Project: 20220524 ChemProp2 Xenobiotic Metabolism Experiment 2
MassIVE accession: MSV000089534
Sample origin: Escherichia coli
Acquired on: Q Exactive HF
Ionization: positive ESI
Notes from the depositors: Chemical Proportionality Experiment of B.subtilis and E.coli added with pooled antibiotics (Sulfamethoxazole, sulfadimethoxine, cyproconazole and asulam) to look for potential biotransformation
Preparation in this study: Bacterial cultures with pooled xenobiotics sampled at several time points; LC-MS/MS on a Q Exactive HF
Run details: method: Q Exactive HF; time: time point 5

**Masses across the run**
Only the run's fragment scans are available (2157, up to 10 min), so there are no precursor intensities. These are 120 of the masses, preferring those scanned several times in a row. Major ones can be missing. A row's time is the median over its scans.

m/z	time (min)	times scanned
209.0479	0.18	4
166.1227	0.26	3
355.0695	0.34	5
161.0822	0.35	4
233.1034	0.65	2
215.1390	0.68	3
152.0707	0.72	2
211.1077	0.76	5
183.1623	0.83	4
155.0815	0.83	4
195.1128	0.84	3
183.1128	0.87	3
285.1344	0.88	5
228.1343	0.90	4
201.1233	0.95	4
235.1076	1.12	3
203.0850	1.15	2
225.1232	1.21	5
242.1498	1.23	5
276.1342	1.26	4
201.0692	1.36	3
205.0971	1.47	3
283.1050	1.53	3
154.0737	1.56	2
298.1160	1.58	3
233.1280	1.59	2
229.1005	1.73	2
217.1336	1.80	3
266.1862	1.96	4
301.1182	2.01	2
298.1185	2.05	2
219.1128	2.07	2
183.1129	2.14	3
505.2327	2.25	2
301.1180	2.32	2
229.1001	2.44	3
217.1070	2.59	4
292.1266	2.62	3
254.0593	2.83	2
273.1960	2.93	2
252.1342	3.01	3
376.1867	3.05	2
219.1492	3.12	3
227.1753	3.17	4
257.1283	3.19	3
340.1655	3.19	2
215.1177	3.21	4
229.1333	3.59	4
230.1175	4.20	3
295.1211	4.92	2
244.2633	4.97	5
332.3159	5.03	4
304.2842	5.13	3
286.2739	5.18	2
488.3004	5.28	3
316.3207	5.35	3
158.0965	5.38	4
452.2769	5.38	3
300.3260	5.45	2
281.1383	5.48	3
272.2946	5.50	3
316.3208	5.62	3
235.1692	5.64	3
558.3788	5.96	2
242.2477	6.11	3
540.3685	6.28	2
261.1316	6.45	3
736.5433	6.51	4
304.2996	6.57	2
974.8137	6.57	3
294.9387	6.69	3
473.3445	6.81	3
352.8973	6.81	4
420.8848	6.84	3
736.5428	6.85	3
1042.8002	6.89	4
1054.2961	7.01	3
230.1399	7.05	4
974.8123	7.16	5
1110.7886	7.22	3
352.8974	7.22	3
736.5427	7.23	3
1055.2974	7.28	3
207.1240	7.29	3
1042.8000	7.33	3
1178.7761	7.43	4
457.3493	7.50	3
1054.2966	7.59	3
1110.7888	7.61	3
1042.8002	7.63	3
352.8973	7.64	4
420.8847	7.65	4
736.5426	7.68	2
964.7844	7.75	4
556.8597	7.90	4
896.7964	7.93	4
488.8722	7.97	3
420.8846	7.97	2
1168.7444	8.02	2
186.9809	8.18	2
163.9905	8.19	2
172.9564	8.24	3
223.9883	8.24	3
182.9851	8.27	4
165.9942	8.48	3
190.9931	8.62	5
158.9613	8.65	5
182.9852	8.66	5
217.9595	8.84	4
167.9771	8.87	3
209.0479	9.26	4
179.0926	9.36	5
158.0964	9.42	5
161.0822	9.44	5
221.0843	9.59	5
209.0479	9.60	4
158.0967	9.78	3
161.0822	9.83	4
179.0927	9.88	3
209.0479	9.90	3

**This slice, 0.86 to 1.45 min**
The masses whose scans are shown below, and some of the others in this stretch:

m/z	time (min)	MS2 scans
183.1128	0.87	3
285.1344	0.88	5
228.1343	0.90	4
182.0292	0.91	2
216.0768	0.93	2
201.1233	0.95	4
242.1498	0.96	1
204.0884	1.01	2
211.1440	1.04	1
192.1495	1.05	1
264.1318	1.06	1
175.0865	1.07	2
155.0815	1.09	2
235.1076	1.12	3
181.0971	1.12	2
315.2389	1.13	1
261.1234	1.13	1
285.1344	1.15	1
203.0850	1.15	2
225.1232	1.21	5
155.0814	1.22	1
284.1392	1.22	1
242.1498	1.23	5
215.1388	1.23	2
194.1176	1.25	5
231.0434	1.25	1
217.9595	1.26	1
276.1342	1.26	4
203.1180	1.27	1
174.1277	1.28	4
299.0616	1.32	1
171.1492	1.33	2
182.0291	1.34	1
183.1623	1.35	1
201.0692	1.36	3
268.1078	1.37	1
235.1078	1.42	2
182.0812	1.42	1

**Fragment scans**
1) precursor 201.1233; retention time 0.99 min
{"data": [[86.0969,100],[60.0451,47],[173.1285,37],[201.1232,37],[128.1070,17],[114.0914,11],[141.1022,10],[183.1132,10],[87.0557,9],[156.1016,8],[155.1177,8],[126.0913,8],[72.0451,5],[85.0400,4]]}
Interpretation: Likely formula C9H16N2O3 ([M+H]+, ion C9H17N2O3+).
Fragment ions: 201.1232 = precursor; 183.1132 = C9H15N2O2+ (loss of H2O); 173.1285 = C8H17N2O2+ (loss of CO); 156.1016 = C8H14NO2+ (loss of CH3NO); 155.1177 = C8H15N2O+ (loss of CH2O2); 141.1022 = C7H13N2O+ (loss of C2H4O2); 128.1070 = C7H14NO+ (loss of C2H3NO2); 126.0913 = C7H12NO+ (loss of C2H5NO2); 114.0914 = C6H12NO+ (loss of C3H5NO2); 87.0557 = C3H7N2O+; 86.0969 = C5H12N+; 72.0451 = C3H6NO+; 60.0451 = C2H6NO+

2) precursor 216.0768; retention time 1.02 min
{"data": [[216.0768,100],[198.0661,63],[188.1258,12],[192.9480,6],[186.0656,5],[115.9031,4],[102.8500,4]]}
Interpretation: Likely formula C11H9N3O2 ([M+H]+, ion C11H10N3O2+).
Fragment ions: 216.0768 = precursor; 198.0661 = C11H8N3O+ (loss of H2O); 186.0656 = C10H8N3O+ (loss of CH2O)
Candidates for C11H9N3O2 [M+H]+, with the chance of each: Pirquinozol, O=c1[nH]c2ccccc2c2cc(CO)nn12 (0.30); something else (0.70)

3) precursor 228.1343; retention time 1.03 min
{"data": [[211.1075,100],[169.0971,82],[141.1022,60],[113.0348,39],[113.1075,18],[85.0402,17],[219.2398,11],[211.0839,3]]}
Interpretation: Likely formula C10H17N3O3 ([M+H]+, ion C10H18N3O3+). Likely class: Carboxylic acids and derivatives.
Fragment ions: 211.1075 = C10H15N2O3+ (loss of NH3); 169.0971 = C8H13N2O2+ (loss of C2H5NO); 141.1022 = C7H13N2O+ (loss of C3H5NO2); 113.1075 = C6H13N2+; 113.0348 = C4H5N2O2+; 85.0402 = C3H5N2O+
Candidates for C10H17N3O3 [M+H]+, with the chance of each: Cordycedipeptide A, CCC(C)C1NC(=O)C(CC(N)=O)NC1=O (0.39); CC(C)CC1NC(=O)C(CC(N)=O)NC1=O (0.20); something else (0.41)

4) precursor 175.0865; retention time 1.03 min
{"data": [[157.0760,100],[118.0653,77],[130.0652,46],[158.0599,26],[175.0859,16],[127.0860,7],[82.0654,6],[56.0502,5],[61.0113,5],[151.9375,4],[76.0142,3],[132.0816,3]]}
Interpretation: Likely formula C10H10N2O ([M+H]+, ion C10H11N2O+).
Fragment ions: 175.0859 = precursor; 158.0599 = C10H8NO+ (loss of NH3); 157.0760 = C10H9N2+ (loss of H2O); 130.0652 = C9H8N+ (loss of CH3NO); 118.0653 = C8H8N+ (loss of C2H3NO); 82.0654 = C5H8N+ (loss of C5H3NO); 56.0502 = C3H6N+
Candidates for C10H10N2O [M+H]+, with the chance of each: 2-amino-1-(1H-indol-3-yl)ethanone, NCC(=O)c1c[nH]c2ccccc12 (0.33); something else (0.67)

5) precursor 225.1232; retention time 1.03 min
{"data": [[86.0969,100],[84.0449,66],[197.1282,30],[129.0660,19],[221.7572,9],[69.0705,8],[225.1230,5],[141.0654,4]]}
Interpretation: Composition C11H17N2O3+; not identified further.
Fragment ions: 225.1230 = precursor; 197.1282 = C10H17N2O2+ (loss of CO); 129.0660 = C5H9N2O2+ (loss of C6H8O); 86.0969 = C5H12N+; 84.0449 = C4H6NO+; 69.0705 = C5H9+

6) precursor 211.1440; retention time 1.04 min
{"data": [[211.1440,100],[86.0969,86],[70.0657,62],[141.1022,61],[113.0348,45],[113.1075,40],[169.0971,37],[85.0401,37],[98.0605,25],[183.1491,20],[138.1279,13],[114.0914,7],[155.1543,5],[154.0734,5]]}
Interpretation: Likely formula C11H18N2O2 ([M+H]+, ion C11H19N2O2+). Likely class: Carboxylic acids and derivatives.
Fragment ions: 211.1440 = precursor; 183.1491 = C10H19N2O+ (loss of CO); 169.0971 = C8H13N2O2+ (loss of C3H6); 155.1543 = C9H19N2+ (loss of C2O2); 141.1022 = C7H13N2O+ (loss of C4H6O); 138.1279 = C9H16N+ (loss of C2H3NO2); 114.0914 = C6H12NO+ (loss of C5H7NO); 113.1075 = C6H13N2+ (loss of C5H6O2); 113.0348 = C4H5N2O2+ (loss of C7H14); 98.0605 = C5H8NO+; 86.0969 = C5H12N+; 85.0401 = C3H5N2O+; 70.0657 = C4H8N+
Candidates for C11H18N2O2 [M+H]+, with the chance of each: Cyclo(proline-leucine), CC(C)CC1NC(=O)C2CCCN2C1=O (0.22); something else (0.78)

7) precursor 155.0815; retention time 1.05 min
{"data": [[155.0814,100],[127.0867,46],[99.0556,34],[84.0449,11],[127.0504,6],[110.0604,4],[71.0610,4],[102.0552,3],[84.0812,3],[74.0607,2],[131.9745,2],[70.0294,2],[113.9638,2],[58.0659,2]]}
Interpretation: Composition C7H11N2O2+; not identified further.
Fragment ions: 155.0814 = precursor; 127.0867 = C6H11N2O+ (loss of CO); 127.0504 = C5H7N2O2+ (loss of C2H4); 110.0604 = C6H8NO+ (loss of CH3NO); 102.0552 = C4H8NO2+ (loss of C3H3N); 99.0556 = C4H7N2O+ (loss of C3H4O); 84.0812 = C5H10N+ (loss of C2HNO2); 84.0449 = C4H6NO+ (loss of C3H5NO); 74.0607 = C3H8NO+ (loss of C4H3NO); 71.0610 = C3H7N2+ (loss of C4H4O2)

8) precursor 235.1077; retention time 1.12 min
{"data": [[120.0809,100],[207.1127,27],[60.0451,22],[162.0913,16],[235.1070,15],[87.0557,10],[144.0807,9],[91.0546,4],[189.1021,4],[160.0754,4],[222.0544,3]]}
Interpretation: [M+H]+ of C12H14N2O3; a weak lead is CYCLO(-PHE-SER), O=C1NC(Cc2ccccc2)C(=O)NC1CO or something close to it. Likely class: Carboxylic acids and derivatives.
Fragment ions: 235.1070 = precursor; 207.1127 = C11H15N2O2+ (loss of CO); 189.1021 = C11H13N2O+ (loss of CH2O2); 162.0913 = C10H12NO+ (loss of C2H3NO2); 144.0807 = C10H10N+ (loss of C2H5NO3); 120.0809 = C8H10N+; 91.0546 = C7H7+; 87.0557 = C3H7N2O+; 60.0451 = C2H6NO+

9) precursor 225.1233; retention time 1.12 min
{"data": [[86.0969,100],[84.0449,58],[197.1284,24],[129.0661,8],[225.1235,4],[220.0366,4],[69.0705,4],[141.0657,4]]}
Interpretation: Composition C11H17N2O3+; not identified further.
Fragment ions: 225.1235 = precursor; 197.1284 = C10H17N2O2+ (loss of CO); 129.0661 = C5H9N2O2+ (loss of C6H8O); 86.0969 = C5H12N+; 84.0449 = C4H6NO+

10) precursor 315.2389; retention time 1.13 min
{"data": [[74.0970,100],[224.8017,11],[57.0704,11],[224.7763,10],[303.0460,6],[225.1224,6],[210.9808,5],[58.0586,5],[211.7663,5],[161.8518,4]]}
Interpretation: Candidate ion formulas, none certain: C15H31N4O3+ 0.19. By mass alone: 74.0970 C4H12N+, 57.0704 C4H9+.

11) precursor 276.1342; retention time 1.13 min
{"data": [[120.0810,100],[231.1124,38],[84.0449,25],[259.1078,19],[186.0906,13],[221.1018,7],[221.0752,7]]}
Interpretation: Composition C14H18N3O3+; not identified further.
Fragment ions: 259.1078 = C14H15N2O3+ (loss of NH3); 231.1124 = C13H15N2O2+ (loss of CH3NO); 186.0906 = C12H12NO+ (loss of C2H6N2O2); 120.0810 = C8H10N+; 84.0449 = C4H6NO+

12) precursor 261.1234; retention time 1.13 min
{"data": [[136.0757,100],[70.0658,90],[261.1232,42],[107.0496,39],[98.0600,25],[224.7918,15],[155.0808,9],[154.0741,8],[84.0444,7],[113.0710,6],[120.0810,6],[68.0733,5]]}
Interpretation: Level 2: cyclo(tyrosyl-prolyl) | C14H16N2O3 | [M+H]+ | O=C1C(Cc2ccc(O)cc2)N=C(O)C2CCCN12.
Fragment ions: 261.1232 = precursor; 155.0808 = C7H11N2O2+; 136.0757 = C8H10NO+ tyrosine immonium; 113.0710 = C5H9N2O+; 107.0496 = C7H7O+ hydroxybenzyl; 98.0600 = C5H8NO+; 70.0658 = C4H8N+ pyrrolinium (proline/pyrrolidine immonium)

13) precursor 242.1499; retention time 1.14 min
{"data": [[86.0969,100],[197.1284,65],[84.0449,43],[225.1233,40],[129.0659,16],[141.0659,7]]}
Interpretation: [M+H]+ of C11H19N3O3; a weak lead is CC(C)CC1NC(=O)C(CCC(N)=O)NC1=O or something close to it. Likely class: Carboxylic acids and derivatives.
Fragment ions: 225.1233 = C11H17N2O3+ (loss of NH3); 197.1284 = C10H17N2O2+ (loss of CH3NO); 141.0659 = C6H9N2O2+; 129.0659 = C5H9N2O2+; 86.0969 = C5H12N+; 84.0449 = C4H6NO+

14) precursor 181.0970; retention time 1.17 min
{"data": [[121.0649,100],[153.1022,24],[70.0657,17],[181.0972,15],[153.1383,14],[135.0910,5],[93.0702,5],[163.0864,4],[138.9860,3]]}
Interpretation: Composition C9H13N2O2+; not identified further.
Fragment ions: 181.0972 = precursor; 163.0864 = C9H11N2O+ (loss of H2O); 153.1022 = C8H13N2O+ (loss of CO); 135.0910 = C8H11N2+ (loss of CH2O2); 121.0649 = C8H9O+ (loss of CH4N2O); 93.0702 = C7H9+ (loss of C2H4N2O2); 70.0657 = C4H8N+

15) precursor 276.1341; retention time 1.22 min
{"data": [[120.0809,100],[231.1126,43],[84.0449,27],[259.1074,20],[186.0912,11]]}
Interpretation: Composition C14H18N3O3+; not identified further. Likely class: Carboxylic acids and derivatives.
Fragment ions: 259.1074 = C14H15N2O3+ (loss of NH3); 231.1126 = C13H15N2O2+ (loss of CH3NO); 186.0912 = C12H12NO+ (loss of C2H6N2O2); 120.0809 = C8H10N+; 84.0449 = C4H6NO+

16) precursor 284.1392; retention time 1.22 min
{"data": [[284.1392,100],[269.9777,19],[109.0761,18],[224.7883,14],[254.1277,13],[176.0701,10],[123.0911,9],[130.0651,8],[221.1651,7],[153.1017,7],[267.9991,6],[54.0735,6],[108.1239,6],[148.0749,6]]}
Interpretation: Likely formula C16H17N3O2 ([M+H]+, ion C16H18N3O2+).

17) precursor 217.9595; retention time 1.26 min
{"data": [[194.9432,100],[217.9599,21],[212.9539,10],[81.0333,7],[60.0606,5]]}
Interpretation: Likely inorganic or metal-containing ion.

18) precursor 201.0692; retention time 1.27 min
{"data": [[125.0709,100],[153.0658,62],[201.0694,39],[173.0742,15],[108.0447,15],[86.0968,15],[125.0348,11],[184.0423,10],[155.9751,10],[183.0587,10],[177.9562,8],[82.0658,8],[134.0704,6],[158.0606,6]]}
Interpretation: Composition C8H13N2O2S+; not identified further.
Fragment ions: 201.0694 = precursor; 184.0423 = C8H10NO2S+ (loss of NH3); 183.0587 = C8H11N2OS+ (loss of H2O); 173.0742 = C7H13N2OS+ (loss of CO); 153.0658 = C7H9N2O2+ (loss of CH4S); 125.0709 = C6H9N2O+ (loss of C2H4OS); 125.0348 = C5H5N2O2+ (loss of C3H8S); 108.0447 = C6H6NO+ (loss of C2H7NOS); 86.0968 = C5H12N+; 82.0658 = C5H8N+

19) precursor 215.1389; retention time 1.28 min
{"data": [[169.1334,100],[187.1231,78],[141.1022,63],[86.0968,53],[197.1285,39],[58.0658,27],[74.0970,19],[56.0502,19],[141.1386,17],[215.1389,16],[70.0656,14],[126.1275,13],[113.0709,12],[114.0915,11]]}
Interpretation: Likely formula C10H18N2O3 ([M+H]+, ion C10H19N2O3+).
Fragment ions: 215.1389 = precursor; 197.1285 = C10H17N2O2+ (loss of H2O); 169.1334 = C9H17N2O+ (loss of CH2O2); 141.1386 = C8H17N2+ (loss of C2H2O3); 141.1022 = C7H13N2O+ (loss of C3H6O2); 126.1275 = C8H16N+ (loss of C2H3NO3); 114.0915 = C6H12NO+; 113.0709 = C5H9N2O+; 86.0968 = C5H12N+; 74.0970 = C4H12N+; 70.0656 = C4H8N+; 58.0658 = C3H8N+; 56.0502 = C3H6N+
Candidates for C10H18N2O3 [M+H]+, with the chance of each: CC(C)CC1NC(=O)C(C(C)O)NC1=O (0.16); 3-butan-2-yl-6-(1-hydroxyethyl)piperazine-2,5-dione, CCC(C)C1NC(=O)C(C(C)O)NC1=O (in silico) (0.10); something else (0.74)

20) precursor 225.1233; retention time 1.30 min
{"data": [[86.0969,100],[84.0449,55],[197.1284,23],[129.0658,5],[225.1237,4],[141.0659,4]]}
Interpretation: Comes out with scan 13, and the two masses fit one molecule, C11H19N3O3, as [M+H]+ there and [M+H-NH3]+ here. That would make the ion C11H17N2O3+.
Fragment ions: 225.1237 = precursor; 197.1284 = C10H17N2O2+ (loss of CO); 129.0658 = C5H9N2O2+ (loss of C6H8O); 86.0969 = C5H12N+; 84.0449 = C4H6NO+

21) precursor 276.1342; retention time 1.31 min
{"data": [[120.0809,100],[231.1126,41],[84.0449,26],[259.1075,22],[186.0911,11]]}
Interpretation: Composition C14H18N3O3+; not identified further. Likely class: Carboxylic acids and derivatives.
Fragment ions: 259.1075 = C14H15N2O3+ (loss of NH3); 231.1126 = C13H15N2O2+ (loss of CH3NO); 186.0911 = C12H12NO+ (loss of C2H6N2O2); 120.0809 = C8H10N+; 84.0449 = C4H6NO+

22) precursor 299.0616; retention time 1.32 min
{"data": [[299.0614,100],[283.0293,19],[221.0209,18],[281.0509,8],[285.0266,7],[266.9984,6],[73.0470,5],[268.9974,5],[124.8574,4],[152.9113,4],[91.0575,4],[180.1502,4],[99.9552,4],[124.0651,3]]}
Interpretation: Likely metal adduct ion.

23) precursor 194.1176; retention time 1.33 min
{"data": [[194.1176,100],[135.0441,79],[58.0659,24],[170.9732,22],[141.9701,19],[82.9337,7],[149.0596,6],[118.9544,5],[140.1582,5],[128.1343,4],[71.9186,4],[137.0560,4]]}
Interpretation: Likely formula C11H15NO2 ([M+H]+, ion C11H16NO2+). This scan alone may not settle the call.
Fragment ions: 194.1176 = precursor; 149.0596 = C9H9O2+ (loss of C2H7N); 135.0441 = C8H7O2+ (loss of C3H9N); 58.0659 = C3H8N+
Candidates for C11H15NO2 [M+H]+, with the chance of each: 3,4-Methylenedioxy-N-methylamphetamine (MDMA), CNC(C)Cc1ccc2c(c1)OCO2 (0.14); something else (0.86)

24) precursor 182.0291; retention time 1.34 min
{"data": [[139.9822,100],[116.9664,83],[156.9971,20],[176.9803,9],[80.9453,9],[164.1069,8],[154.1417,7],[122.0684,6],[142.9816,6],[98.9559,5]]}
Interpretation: Likely inorganic or metal-containing ion.

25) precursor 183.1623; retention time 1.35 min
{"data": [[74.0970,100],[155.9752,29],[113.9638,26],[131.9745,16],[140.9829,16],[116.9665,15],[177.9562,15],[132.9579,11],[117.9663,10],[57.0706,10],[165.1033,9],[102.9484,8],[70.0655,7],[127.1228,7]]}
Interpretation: By mass alone: 74.0970 C4H12N+, 70.0655 C4H8N+.

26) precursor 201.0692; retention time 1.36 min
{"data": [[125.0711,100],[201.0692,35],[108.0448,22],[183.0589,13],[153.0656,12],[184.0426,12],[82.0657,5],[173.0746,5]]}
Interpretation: Composition C8H13N2O2S+; not identified further.
Fragment ions: 201.0692 = precursor; 184.0426 = C8H10NO2S+ (loss of NH3); 183.0589 = C8H11N2OS+ (loss of H2O); 173.0746 = C7H13N2OS+ (loss of CO); 153.0656 = C7H9N2O2+ (loss of CH4S); 125.0711 = C6H9N2O+ (loss of C2H4OS); 108.0448 = C6H6NO+ (loss of C2H7NOS); 82.0657 = C5H8N+

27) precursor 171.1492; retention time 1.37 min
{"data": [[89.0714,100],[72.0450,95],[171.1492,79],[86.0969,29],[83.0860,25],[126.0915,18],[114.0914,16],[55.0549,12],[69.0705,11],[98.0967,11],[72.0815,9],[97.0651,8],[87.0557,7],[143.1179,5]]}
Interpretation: Likely formula C9H18N2O ([M+H]+, ion C9H19N2O+).
Fragment ions: 171.1492 = precursor; 143.1179 = C7H15N2O+ (loss of C2H4); 126.0915 = C7H12NO+ (loss of C2H7N); 114.0914 = C6H12NO+ (loss of C3H7N); 98.0967 = C6H12N+ (loss of C3H7NO); 97.0651 = C6H9O+ (loss of C3H10N2); 89.0714 = C3H9N2O+ (loss of C6H10); 87.0557 = C3H7N2O+ (loss of C6H12); 86.0969 = C5H12N+ (loss of C4H7NO); 83.0860 = C6H11+ (loss of C3H8N2O); 72.0815 = C4H10N+ (loss of C5H9NO); 72.0450 = C3H6NO+ (loss of C6H13N); 69.0705 = C5H9+; 55.0549 = C4H7+
Candidates for C9H18N2O [M+H]+, with the chance of each: 3-Cyclohexyl-1,1-dimethylurea, CN(C)C(=O)NC1CCCCC1 (0.38); something else (0.62)

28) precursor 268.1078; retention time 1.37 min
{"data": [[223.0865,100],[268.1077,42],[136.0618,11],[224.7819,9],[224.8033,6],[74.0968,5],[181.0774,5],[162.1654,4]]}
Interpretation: Candidate ion formulas, none certain: C15H14N3O2+ 0.49. Neutral losses: CH3NO to 223.0865. By mass alone: 136.0618 C5H6N5+, 74.0968 C4H12N+.

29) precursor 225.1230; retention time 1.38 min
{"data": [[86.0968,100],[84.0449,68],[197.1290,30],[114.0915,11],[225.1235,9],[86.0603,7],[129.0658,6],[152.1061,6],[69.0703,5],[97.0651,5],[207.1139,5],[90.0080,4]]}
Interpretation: This mass peaks at the same time as that of scan 13, and together they fit one molecule, C11H19N3O3, as [M+H]+ there and [M+H-NH3]+ here. The ion is then C11H17N2O3+.
Fragment ions: 225.1235 = precursor; 207.1139 = C11H15N2O2+ (loss of H2O); 197.1290 = C10H17N2O2+ (loss of CO); 152.1061 = C9H14NO+ (loss of C2H3NO2); 129.0658 = C5H9N2O2+ (loss of C6H8O); 114.0915 = C6H12NO+; 97.0651 = C6H9O+; 86.0968 = C5H12N+; 86.0603 = C4H8NO+; 84.0449 = C4H6NO+; 69.0703 = C5H9+

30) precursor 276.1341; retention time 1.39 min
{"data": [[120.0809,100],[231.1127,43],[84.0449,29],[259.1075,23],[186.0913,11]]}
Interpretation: Composition C14H18N3O3+; not identified further. Likely class: Carboxylic acids and derivatives.
Fragment ions: 259.1075 = C14H15N2O3+ (loss of NH3); 231.1127 = C13H15N2O2+ (loss of CH3NO); 186.0913 = C12H12NO+ (loss of C2H6N2O2); 120.0809 = C8H10N+; 84.0449 = C4H6NO+

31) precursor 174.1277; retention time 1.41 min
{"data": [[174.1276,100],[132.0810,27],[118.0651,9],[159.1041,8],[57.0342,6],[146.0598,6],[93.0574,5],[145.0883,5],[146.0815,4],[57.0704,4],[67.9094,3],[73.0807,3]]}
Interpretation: [M+H]+ of C12H15N, probably 2,2,4-Trimethyl-1,2-dihydroquinoline, CC1=CC(C)(C)Nc2ccccc21.
Fragment ions: 174.1276 = precursor; 159.1041 = C11H13N+•; 145.0883 = C10H11N+•; 132.0810 = C9H10N+ (loss of C3H6); 118.0651 = C8H8N+ (loss of C4H8); 93.0574 = C6H7N+•; 57.0704 = C4H9+
Candidates for C12H15N [M+H]+, with the chance of each: 2,2,4-Trimethyl-1,2-dihydroquinoline, CC1=CC(C)(C)Nc2ccccc21 (0.76); something else (0.24)

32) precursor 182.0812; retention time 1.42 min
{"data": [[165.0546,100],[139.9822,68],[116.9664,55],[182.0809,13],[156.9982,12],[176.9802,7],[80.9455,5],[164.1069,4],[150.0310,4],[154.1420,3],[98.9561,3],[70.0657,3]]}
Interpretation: Composition C9H12NO3+; not identified further. Some main peaks are unassigned, so the spectrum may be mixed.

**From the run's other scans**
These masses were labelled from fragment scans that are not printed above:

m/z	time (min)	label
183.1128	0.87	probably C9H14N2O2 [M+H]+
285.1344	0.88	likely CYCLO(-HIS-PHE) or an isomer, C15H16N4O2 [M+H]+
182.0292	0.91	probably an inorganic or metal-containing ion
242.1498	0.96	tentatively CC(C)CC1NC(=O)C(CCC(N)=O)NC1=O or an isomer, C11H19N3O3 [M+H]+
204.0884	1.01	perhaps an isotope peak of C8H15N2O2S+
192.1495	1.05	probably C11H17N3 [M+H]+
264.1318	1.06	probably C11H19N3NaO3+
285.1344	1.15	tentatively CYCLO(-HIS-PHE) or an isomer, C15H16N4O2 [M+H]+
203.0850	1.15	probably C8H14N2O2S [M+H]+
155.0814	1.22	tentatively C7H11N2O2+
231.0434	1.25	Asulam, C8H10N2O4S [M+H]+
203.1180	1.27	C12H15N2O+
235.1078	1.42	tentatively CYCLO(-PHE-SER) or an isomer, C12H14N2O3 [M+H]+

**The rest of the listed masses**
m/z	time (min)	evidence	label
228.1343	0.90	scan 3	probably C10H17N3O3 [M+H]+
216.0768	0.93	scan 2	probably C11H9N3O2 [M+H]+
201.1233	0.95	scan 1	probably C9H16N2O3 [M+H]+
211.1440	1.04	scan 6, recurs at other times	probably C11H18N2O2 [M+H]+ (perhaps background, or a peak's tail)
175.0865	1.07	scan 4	probably C10H10N2O [M+H]+
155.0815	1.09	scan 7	C7H11N2O2+
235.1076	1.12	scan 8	tentatively CYCLO(-PHE-SER) or an isomer, C12H14N2O3 [M+H]+
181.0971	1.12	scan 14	C9H13N2O2+
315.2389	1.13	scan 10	unknown
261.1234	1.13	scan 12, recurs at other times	putatively cyclo(tyrosyl-prolyl), C14H16N2O3 [M+H]+ (perhaps background, or a peak's tail)
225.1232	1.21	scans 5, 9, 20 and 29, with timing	probably [M+H-NH3]+ of the molecule that gives 242.1498 (tentatively CC(C)CC1NC(=O)C(CCC(N)=O)NC1=O or an isomer)
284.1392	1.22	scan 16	probably C16H17N3O2 [M+H]+
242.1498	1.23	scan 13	tentatively CC(C)CC1NC(=O)C(CCC(N)=O)NC1=O or an isomer, C11H19N3O3 [M+H]+
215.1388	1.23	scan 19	probably C10H18N2O3 [M+H]+
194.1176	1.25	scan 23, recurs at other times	probably C11H15NO2 [M+H]+ (perhaps background, or a peak's tail)
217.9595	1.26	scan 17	probably an inorganic or metal-containing ion
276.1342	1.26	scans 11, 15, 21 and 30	C14H18N3O3+
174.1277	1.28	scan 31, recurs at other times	likely 2,2,4-Trimethyl-1,2-dihydroquinoline, C12H15N [M+H]+, usually a lab contaminant (perhaps background, or a peak's tail)
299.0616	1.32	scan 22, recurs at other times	probably a metal adduct ion (perhaps background, or a peak's tail)
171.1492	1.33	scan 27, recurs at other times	probably C9H18N2O [M+H]+ (perhaps background, or a peak's tail)
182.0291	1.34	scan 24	probably an inorganic or metal-containing ion
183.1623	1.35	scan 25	unknown
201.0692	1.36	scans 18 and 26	C8H13N2O2S+
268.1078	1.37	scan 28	unknown
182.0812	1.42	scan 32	probably C9H12NO3+ (the spectrum may be mixed)

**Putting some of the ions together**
- At 1.23 min, 2 masses probably come from one molecule, tentatively CC(C)CC1NC(=O)C(CCC(N)=O)NC1=O or an isomer (C11H19N3O3): 242.1498 [M+H]+ and 225.1232 [M+H-NH3]+.